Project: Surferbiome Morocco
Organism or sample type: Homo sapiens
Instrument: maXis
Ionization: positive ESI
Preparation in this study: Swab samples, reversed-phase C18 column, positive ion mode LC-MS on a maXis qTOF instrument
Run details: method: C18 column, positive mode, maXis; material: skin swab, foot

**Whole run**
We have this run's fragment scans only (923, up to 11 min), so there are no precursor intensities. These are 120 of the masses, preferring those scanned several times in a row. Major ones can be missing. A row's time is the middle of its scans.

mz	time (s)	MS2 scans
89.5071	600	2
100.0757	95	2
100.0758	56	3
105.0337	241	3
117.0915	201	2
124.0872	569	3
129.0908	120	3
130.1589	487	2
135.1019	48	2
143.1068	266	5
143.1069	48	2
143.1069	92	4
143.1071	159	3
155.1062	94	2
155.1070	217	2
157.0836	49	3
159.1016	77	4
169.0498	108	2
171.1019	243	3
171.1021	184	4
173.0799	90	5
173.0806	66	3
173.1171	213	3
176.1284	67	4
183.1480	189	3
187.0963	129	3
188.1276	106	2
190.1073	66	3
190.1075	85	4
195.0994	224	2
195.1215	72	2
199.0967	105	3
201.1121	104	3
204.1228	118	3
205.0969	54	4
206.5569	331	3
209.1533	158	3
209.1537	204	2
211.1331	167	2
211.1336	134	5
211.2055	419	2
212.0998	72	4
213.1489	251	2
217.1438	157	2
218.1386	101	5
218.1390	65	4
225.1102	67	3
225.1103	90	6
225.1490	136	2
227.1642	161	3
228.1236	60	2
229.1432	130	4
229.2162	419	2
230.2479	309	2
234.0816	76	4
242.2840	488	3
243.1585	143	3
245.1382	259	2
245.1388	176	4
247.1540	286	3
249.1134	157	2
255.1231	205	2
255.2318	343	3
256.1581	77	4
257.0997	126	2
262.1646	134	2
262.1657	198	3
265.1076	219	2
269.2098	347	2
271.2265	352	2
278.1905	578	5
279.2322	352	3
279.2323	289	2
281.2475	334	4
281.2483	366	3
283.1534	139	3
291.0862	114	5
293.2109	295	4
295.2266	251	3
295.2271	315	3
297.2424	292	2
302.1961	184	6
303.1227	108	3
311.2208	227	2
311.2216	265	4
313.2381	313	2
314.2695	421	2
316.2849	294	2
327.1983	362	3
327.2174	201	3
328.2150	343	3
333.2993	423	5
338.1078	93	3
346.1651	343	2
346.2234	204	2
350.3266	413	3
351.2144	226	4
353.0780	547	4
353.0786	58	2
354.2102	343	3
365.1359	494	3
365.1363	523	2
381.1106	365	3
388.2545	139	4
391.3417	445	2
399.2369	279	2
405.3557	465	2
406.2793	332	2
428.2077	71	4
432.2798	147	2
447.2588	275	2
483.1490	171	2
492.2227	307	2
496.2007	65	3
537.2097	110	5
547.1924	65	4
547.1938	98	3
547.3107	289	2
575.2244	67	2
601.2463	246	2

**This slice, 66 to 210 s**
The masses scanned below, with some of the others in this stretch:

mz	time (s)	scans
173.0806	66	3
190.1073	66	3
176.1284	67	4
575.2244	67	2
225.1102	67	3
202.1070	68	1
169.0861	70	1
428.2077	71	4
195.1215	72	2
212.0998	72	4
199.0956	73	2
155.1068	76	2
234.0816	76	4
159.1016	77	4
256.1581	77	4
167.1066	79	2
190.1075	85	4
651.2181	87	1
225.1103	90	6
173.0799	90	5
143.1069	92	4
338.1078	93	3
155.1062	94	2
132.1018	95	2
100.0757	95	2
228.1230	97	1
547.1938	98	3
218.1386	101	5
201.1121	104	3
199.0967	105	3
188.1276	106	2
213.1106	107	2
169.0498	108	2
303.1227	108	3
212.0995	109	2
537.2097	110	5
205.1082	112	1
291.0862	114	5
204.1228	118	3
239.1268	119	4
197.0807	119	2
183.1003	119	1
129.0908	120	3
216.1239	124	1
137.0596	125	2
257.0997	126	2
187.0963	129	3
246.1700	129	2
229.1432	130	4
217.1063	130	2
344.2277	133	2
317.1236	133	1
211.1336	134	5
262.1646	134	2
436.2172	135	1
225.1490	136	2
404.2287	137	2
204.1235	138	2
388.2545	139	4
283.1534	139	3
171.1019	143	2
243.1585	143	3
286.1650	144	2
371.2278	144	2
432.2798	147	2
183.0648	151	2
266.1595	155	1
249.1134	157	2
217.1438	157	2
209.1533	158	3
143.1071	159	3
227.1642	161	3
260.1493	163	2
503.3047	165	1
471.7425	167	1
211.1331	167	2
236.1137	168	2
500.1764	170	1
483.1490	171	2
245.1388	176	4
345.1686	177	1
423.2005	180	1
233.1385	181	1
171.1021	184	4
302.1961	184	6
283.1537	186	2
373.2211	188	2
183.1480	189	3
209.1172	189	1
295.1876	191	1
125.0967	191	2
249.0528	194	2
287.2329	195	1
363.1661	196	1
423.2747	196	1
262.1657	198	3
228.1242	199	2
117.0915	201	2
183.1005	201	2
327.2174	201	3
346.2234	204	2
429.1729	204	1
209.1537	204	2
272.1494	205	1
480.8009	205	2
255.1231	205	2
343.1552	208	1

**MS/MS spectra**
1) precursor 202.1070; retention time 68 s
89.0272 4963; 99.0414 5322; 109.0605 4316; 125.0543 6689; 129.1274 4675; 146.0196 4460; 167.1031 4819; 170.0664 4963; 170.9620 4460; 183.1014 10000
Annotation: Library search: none. No confident formula.

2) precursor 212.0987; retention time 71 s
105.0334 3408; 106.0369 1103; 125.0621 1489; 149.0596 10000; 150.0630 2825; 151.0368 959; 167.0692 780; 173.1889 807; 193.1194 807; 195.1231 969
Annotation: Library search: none. No confident formula.

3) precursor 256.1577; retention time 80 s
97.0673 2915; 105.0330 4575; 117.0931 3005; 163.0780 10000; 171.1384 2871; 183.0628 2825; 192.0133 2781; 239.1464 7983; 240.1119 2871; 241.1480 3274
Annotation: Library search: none. No confident formula. By mass alone: 97.0673 C6H9O+.

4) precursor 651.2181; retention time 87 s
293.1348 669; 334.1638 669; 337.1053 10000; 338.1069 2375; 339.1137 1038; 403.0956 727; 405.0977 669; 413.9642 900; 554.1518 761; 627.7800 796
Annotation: Tentative composition C36H36NaO10+. This ion alone may not settle the call.

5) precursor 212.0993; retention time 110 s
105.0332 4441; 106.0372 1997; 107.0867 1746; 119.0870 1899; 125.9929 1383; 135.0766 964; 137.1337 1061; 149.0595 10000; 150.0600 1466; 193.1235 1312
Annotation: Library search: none. No confident formula.

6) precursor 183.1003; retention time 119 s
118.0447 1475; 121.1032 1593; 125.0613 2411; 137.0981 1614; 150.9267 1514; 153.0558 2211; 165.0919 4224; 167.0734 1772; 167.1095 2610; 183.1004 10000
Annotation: Tentative composition C6H11N6O+. A better scan would help confirm this. Much of the strong signal is not assigned to this ion.

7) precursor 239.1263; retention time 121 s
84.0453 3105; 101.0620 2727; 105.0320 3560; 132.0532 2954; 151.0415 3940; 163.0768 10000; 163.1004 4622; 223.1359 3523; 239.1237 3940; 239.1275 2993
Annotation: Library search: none. No confident formula. By mass alone: 101.0620 C5H9O2+.

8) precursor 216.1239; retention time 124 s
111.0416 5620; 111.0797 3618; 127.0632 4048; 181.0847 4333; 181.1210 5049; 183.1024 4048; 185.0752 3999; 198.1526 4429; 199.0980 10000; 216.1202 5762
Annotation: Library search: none. No confident formula. Precursor loses NH3 to 199.0980.

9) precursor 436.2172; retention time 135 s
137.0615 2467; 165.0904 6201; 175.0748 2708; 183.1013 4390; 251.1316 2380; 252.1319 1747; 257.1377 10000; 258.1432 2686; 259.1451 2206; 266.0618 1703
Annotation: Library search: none. No confident formula.

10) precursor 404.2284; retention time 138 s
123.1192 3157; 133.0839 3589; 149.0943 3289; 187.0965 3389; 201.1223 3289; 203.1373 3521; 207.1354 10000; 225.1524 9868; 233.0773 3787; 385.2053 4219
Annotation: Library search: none. No confident formula. By mass alone: 123.1192 C9H15+.

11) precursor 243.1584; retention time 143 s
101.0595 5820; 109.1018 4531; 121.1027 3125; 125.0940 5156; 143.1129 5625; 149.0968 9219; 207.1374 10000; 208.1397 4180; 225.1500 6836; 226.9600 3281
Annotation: Composition C13H23O4+; not identified further. A better scan would help confirm this. Much of the strong signal is not assigned to this ion.

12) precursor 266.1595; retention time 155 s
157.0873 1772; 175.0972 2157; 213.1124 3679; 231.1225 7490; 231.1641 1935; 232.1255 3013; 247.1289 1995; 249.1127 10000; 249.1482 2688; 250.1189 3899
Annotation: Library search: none. No confident formula. Precursor loses H2O + NH3 to 231.1225, C3H9NO2 to 175.0972.

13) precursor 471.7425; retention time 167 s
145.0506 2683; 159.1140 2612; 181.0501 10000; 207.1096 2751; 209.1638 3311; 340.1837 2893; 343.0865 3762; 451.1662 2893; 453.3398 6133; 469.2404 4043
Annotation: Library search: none. No confident formula.

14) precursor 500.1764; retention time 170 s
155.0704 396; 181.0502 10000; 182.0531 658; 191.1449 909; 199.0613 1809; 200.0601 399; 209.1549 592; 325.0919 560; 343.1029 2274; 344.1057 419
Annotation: C22H30NO12+; most likely C22H26O12 as [M+NH4]+. No structure assigned. Class: Tannins.
Possible structures for C22H26O12 [M+NH4]+ (probability): 4-Hydroxy-2-methoxyphenol 1-O-(6-O-syringoyl)glucoside, COc1cc(O)ccc1OC1OC(COC(=O)c2cc(OC)c(O)c(OC)c2)C(O)C(O)C1O 23%; COc1cc(OC2OC(COC(=O)c3cc(OC)c(O)c(OC)c3)C(O)C(O)C2O)ccc1O 12%; not listed 65%
Peaks: 343.1029 C15H19O9+; 325.0919 C15H17O8+; 209.1549 C13H21O2+; 199.0613 C9H11O5+; 191.1449 C13H19O+; 181.0502 C9H9O4+

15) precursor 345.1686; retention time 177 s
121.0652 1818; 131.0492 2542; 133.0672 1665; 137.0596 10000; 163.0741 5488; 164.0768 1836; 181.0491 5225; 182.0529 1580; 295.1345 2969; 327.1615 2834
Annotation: Tentative composition C20H25O5+.
Possible structures (probability): Secoisolariciresinol, COc1cc(CC(CO)C(CO)Cc2ccc(O)c(OC)c2)ccc1O as [M+H-H2O]+ 10%; 3,4-Divanillyltetrahydrofuran, COc1cc(CC2COCC2Cc2ccc(O)c(OC)c2)ccc1O as [M+H]+ 5%; not listed 85%
Peaks: 327.1615 C20H23O4+; 295.1345 C19H19O3+; 137.0596 C8H9O2+; 133.0672 C9H9O+; 131.0492 C9H7O+; 121.0652 C8H9O+

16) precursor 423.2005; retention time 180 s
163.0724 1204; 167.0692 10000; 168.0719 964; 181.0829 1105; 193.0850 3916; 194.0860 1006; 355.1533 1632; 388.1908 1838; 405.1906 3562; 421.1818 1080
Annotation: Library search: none. No confident formula. Precursor loses H2O to 405.1906.

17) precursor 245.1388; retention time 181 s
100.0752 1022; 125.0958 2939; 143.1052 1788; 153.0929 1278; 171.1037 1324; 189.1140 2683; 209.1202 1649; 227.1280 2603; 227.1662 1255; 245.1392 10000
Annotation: Tentative composition C12H21O5+. A better scan would help confirm this.

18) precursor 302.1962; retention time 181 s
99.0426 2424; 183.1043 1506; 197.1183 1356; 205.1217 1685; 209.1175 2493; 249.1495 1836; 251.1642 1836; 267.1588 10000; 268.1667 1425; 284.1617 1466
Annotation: Composition C15H28NO5+; not identified further. A better scan would help confirm this.
Peaks: 267.1588 C15H23O4+; 249.1495 C15H21O3+; 209.1175 C12H17O3+; 197.1183 C11H17O3+; 183.1043 C10H15O3+

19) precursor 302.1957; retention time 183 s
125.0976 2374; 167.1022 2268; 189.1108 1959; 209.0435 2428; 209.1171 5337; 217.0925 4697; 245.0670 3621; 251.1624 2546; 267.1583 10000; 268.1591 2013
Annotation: Composition C15H28NO5+; not identified further. A better scan would help confirm this.

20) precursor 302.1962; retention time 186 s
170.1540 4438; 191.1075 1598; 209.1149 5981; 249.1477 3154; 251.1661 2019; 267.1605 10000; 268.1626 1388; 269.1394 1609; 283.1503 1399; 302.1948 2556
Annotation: Composition C15H28NO5+; not identified further. A better scan would help confirm this.

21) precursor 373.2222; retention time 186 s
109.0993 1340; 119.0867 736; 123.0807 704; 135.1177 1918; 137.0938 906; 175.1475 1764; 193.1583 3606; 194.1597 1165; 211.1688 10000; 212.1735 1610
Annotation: C19H33O7+; most likely C19H32O7 as [M+H]+. No structure assigned. A better scan would help confirm this.
Peaks: 211.1688 C13H23O2+; 193.1583 C13H21O+; 135.1177 C10H15+; 123.0807 C8H11O+; 119.0867 C9H11+

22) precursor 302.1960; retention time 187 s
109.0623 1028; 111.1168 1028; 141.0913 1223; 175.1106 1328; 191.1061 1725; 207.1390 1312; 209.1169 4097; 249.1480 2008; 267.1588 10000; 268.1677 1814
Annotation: Tentative composition C15H28NO5+.
Peaks: 267.1588 C15H23O4+; 249.1480 C15H21O3+; 209.1169 C12H17O3+; 207.1390 C13H19O2+; 141.0913 C8H13O2+; 111.1168 C8H15+

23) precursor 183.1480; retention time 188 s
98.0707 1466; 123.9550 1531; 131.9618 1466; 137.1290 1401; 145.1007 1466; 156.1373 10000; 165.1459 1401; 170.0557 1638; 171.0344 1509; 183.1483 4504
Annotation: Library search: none. No confident formula. Precursor loses HCN to 156.1373.

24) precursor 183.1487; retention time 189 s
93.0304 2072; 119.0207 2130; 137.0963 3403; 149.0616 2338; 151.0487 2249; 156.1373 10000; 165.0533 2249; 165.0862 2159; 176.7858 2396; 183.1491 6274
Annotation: Composition C10H19N2O+; not identified further. A better scan would help confirm this. Much of the strong signal is not assigned to this ion.

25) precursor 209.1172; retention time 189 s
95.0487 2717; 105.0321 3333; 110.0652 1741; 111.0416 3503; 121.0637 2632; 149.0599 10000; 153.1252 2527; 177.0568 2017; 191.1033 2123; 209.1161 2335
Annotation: Tentative composition C12H17O3+.

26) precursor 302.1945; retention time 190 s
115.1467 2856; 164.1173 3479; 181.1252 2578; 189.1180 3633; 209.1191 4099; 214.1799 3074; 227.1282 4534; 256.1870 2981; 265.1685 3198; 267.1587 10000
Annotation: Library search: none. No confident formula. Precursor loses H2O + NH3 to 267.1587.

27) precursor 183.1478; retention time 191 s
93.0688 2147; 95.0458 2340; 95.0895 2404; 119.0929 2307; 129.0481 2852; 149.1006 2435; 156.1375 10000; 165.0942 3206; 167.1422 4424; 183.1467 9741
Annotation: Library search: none. No confident formula. Precursor loses HCN to 156.1375.

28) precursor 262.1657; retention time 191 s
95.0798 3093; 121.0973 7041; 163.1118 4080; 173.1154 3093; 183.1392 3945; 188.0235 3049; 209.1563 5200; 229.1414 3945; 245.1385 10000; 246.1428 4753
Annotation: Tentative composition C12H24NO5+. A better scan would help confirm this. Much of the strong signal is not assigned to this ion.

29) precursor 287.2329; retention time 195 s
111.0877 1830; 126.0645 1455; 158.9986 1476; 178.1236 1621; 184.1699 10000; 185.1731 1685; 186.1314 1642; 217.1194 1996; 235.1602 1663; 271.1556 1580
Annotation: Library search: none. Tentative formulas, best first: C15H31N2O3+, score 0.09.

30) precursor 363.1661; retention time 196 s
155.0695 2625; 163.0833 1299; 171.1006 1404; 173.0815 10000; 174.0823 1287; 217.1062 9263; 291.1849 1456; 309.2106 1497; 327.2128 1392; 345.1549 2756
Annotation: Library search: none. Tentative formulas, best first: C15H24N4NaO5+, score 0.08. Precursor loses H2O to 345.1549, C6H10O4 to 217.1062.

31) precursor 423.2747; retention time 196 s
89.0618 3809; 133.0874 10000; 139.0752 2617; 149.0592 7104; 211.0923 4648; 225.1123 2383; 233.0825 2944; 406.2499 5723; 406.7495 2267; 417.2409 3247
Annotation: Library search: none. No confident formula. Precursor loses NH3 to 406.2499. By mass alone: 89.0618 C4H9O2+.

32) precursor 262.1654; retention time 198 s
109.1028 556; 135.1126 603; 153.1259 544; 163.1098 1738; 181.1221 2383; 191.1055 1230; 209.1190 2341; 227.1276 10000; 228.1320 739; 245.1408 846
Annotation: Composition C12H24NO5+; not identified further.
Peaks: 245.1408 C12H21O5+; 227.1276 C12H19O4+; 209.1190 C12H17O3+; 181.1221 C11H17O2+; 109.1028 C8H13+

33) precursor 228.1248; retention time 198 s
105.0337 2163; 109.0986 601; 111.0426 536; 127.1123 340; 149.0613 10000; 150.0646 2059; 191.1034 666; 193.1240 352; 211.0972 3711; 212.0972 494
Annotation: Likely 2-(2-Hydroxyethoxy)ethyl benzoate, O=C(OCCOCCO)c1ccccc1 (C11H14O4, [M+NH4]+). Class: Benzene and substituted derivatives.
Possible structures for C11H14O4 [M+NH4]+ (probability): 2-(2-Hydroxyethoxy)ethyl benzoate, O=C(OCCOCCO)c1ccccc1 73%; not listed 27%
Peaks: 211.0972 C11H15O4+; 149.0613 C9H9O2+ (*CCOC(=O)c1ccccc1); 105.0337 C7H5O+ benzoyl

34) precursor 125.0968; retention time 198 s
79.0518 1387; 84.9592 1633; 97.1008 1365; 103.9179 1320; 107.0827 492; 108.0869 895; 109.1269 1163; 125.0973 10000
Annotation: Tentative composition C8H13O+.

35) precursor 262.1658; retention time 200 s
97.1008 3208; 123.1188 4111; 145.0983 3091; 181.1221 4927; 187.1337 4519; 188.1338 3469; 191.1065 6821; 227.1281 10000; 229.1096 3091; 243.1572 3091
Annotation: Tentative composition C12H24NO5+.

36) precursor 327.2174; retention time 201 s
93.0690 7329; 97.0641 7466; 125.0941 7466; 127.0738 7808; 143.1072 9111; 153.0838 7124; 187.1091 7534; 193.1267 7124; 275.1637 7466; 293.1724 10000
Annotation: Tentative composition C18H31O5+. A better scan would help confirm this. Much of the strong signal is not assigned to this ion.

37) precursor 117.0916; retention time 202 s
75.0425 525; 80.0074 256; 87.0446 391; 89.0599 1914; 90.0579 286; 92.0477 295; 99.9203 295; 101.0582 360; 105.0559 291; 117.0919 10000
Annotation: C6H13O2+; most likely C6H12O2 as [M+H]+. No structure assigned.

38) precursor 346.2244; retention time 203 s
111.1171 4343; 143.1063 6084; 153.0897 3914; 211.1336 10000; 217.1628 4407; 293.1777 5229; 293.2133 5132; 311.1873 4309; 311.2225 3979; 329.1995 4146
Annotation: Tentative composition C17H32NO6+. The call may need more than this one scan.
Peaks: 329.1995 C17H29O6+; 311.1873 C17H27O5+; 293.1777 C17H25O4+; 217.1628 C15H21O+; 211.1336 C12H19O3+; 143.1063 C8H15O2+; 111.1171 C8H15+

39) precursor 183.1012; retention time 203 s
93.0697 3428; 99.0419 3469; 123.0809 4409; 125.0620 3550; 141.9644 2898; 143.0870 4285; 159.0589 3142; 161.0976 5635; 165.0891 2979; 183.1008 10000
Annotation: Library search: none. No confident formula. Precursor loses C2H4O2 to 123.0809.

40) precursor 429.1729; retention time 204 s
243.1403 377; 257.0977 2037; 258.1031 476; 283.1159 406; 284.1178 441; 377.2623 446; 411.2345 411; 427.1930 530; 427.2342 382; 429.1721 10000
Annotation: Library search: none. No confident formula. Precursor loses C6H10O4 to 283.1159.

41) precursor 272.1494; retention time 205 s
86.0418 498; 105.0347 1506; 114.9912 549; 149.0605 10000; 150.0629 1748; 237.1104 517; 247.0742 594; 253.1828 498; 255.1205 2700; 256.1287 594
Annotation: Tentatively 2-[2-(2-hydroxyethoxy)ethoxy]ethyl benzoate, O=C(OCCOCCOCCO)c1ccccc1 (C13H18O5, [M+NH4]+). Class: Benzene and substituted derivatives. A better scan would help confirm this.
Possible structures for C13H18O5 [M+NH4]+ (probability): 2-[2-(2-hydroxyethoxy)ethoxy]ethyl benzoate, O=C(OCCOCCOCCO)c1ccccc1 64%; not listed 36%
Peaks: 149.0605 C9H9O2+; 105.0347 C7H5O+

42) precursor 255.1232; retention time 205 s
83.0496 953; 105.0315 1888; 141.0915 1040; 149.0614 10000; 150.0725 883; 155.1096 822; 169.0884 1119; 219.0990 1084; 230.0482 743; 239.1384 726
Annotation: Elutes with scan 41, and together they fit one molecule, C13H18O5, as [M+NH4]+ there and [M+H]+ here. So this ion is probably C13H19O5+.
Possible structures for C13H18O5 [M+H]+ (probability): 2-[2-(2-hydroxyethoxy)ethoxy]ethyl benzoate, O=C(OCCOCCOCCO)c1ccccc1 17%; not listed 83%
Peaks: 169.0884 C9H13O3+; 155.1096 C9H15O2+; 149.0614 C9H9O2+; 141.0915 C8H13O2+; 83.0496 C5H7O+

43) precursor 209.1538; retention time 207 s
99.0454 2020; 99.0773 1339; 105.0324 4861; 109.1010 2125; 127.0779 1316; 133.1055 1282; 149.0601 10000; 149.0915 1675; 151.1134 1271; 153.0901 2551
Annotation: Composition C13H21O2+; not identified further. A better scan would help confirm this.

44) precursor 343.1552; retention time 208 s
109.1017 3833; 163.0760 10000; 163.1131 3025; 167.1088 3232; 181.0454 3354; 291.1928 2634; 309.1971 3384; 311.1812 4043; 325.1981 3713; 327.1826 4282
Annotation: Composition C20H23O5+; not identified further. A better scan would help confirm this. Much of the strong signal is not assigned to this ion.

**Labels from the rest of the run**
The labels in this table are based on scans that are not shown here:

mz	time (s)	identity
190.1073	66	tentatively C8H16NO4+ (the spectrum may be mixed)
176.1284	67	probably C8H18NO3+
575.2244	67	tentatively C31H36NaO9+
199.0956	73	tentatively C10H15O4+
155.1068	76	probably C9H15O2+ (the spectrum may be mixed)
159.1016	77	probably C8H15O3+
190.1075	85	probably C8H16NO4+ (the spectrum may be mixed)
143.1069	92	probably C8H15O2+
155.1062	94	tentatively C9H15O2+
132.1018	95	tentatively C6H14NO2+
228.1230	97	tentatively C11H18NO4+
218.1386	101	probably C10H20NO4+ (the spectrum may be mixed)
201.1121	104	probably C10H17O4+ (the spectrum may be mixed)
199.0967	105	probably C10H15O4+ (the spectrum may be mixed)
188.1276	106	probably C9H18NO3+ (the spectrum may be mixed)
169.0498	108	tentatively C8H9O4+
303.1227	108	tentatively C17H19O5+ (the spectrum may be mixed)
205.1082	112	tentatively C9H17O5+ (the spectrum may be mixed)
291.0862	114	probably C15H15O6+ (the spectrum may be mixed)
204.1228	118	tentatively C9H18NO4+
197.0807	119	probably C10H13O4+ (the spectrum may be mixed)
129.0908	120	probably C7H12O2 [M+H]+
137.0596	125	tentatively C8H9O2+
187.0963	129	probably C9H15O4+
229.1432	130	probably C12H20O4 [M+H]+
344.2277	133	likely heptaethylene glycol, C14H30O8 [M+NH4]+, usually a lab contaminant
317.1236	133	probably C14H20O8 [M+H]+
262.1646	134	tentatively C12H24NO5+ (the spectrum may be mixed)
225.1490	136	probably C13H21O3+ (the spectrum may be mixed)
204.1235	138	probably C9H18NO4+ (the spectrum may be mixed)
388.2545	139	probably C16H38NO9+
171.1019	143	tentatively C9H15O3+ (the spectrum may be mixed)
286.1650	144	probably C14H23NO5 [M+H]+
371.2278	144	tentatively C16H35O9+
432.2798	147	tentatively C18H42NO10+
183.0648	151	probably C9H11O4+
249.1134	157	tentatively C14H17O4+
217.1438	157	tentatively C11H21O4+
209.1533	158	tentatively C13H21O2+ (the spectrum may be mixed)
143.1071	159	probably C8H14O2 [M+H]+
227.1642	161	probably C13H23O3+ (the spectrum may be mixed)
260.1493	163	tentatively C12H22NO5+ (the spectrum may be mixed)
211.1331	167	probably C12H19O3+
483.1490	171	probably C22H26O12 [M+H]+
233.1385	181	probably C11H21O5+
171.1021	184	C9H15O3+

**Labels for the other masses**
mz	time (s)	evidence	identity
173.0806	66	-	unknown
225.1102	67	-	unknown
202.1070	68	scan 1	unknown
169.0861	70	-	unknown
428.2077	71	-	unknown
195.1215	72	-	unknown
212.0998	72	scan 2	unknown
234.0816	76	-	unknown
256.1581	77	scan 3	unknown
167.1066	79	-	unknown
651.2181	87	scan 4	tentatively C36H36NaO10+
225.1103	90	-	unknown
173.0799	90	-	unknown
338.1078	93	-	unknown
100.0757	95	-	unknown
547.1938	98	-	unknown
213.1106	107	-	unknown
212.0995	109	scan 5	unknown
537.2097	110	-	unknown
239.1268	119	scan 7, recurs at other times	unknown (perhaps background, or a peak's tail)
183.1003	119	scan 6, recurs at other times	tentatively C6H11N6O+ (the spectrum may be mixed) (perhaps background, or a peak's tail)
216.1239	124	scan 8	unknown
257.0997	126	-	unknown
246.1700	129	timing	probably [M+NH4]+ of the molecule that gives 229.1432 (C12H20O4)
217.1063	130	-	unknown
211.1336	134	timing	probably [M+H-H2O]+ of the molecule that gives 229.1432 (C12H20O4)
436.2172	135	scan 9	unknown
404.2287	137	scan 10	unknown
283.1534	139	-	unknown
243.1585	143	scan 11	probably C13H23O4+ (the spectrum may be mixed)
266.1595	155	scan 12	unknown
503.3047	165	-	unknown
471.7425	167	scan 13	unknown
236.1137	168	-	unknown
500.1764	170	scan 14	probably C22H26O12 [M+NH4]+
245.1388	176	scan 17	tentatively C12H21O5+
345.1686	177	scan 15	tentatively C20H25O5+
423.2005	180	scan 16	unknown
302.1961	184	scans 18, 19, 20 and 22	probably C15H28NO5+
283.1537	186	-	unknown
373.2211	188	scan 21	probably C19H32O7 [M+H]+
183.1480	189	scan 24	probably C10H19N2O+ (the spectrum may be mixed)
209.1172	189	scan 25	tentatively C12H17O3+
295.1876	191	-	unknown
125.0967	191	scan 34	tentatively C8H13O+
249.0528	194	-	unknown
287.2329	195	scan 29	unknown
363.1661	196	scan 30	unknown
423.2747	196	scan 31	unknown
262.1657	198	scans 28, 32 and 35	tentatively C12H24NO5+ (the spectrum may be mixed)
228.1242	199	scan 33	likely 2-(2-Hydroxyethoxy)ethyl benzoate, C11H14O4 [M+NH4]+, usually a lab contaminant
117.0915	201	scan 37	probably C6H12O2 [M+H]+
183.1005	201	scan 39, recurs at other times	unknown (perhaps background, or a peak's tail)
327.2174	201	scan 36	tentatively C18H31O5+ (the spectrum may be mixed)
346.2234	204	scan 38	tentatively C17H32NO6+
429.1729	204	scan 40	unknown
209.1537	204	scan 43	probably C13H21O2+
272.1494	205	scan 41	tentatively 2-[2-(2-hydroxyethoxy)ethoxy]ethyl benzoate, C13H18O5 [M+NH4]+, usually a lab contaminant
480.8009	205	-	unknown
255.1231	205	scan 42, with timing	probably [M+H]+ of the molecule that gives 272.1494 (tentatively 2-[2-(2-hydroxyethoxy)ethoxy]ethyl benzoate), usually a lab contaminant
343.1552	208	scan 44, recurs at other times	probably C20H23O5+ (the spectrum may be mixed) (perhaps background, or a peak's tail)

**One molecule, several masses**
- At 130 s, 3 masses probably come from one molecule, C12H20O4: 229.1432 [M+H]+, 246.1700 [M+NH4]+ and 211.1336 [M+H-H2O]+.
- At 205 s, 2 masses probably come from one molecule, tentatively 2-[2-(2-hydroxyethoxy)ethoxy]ethyl benzoate (C13H18O5), usually a lab contaminant: 272.1494 [M+NH4]+ and 255.1231 [M+H]+.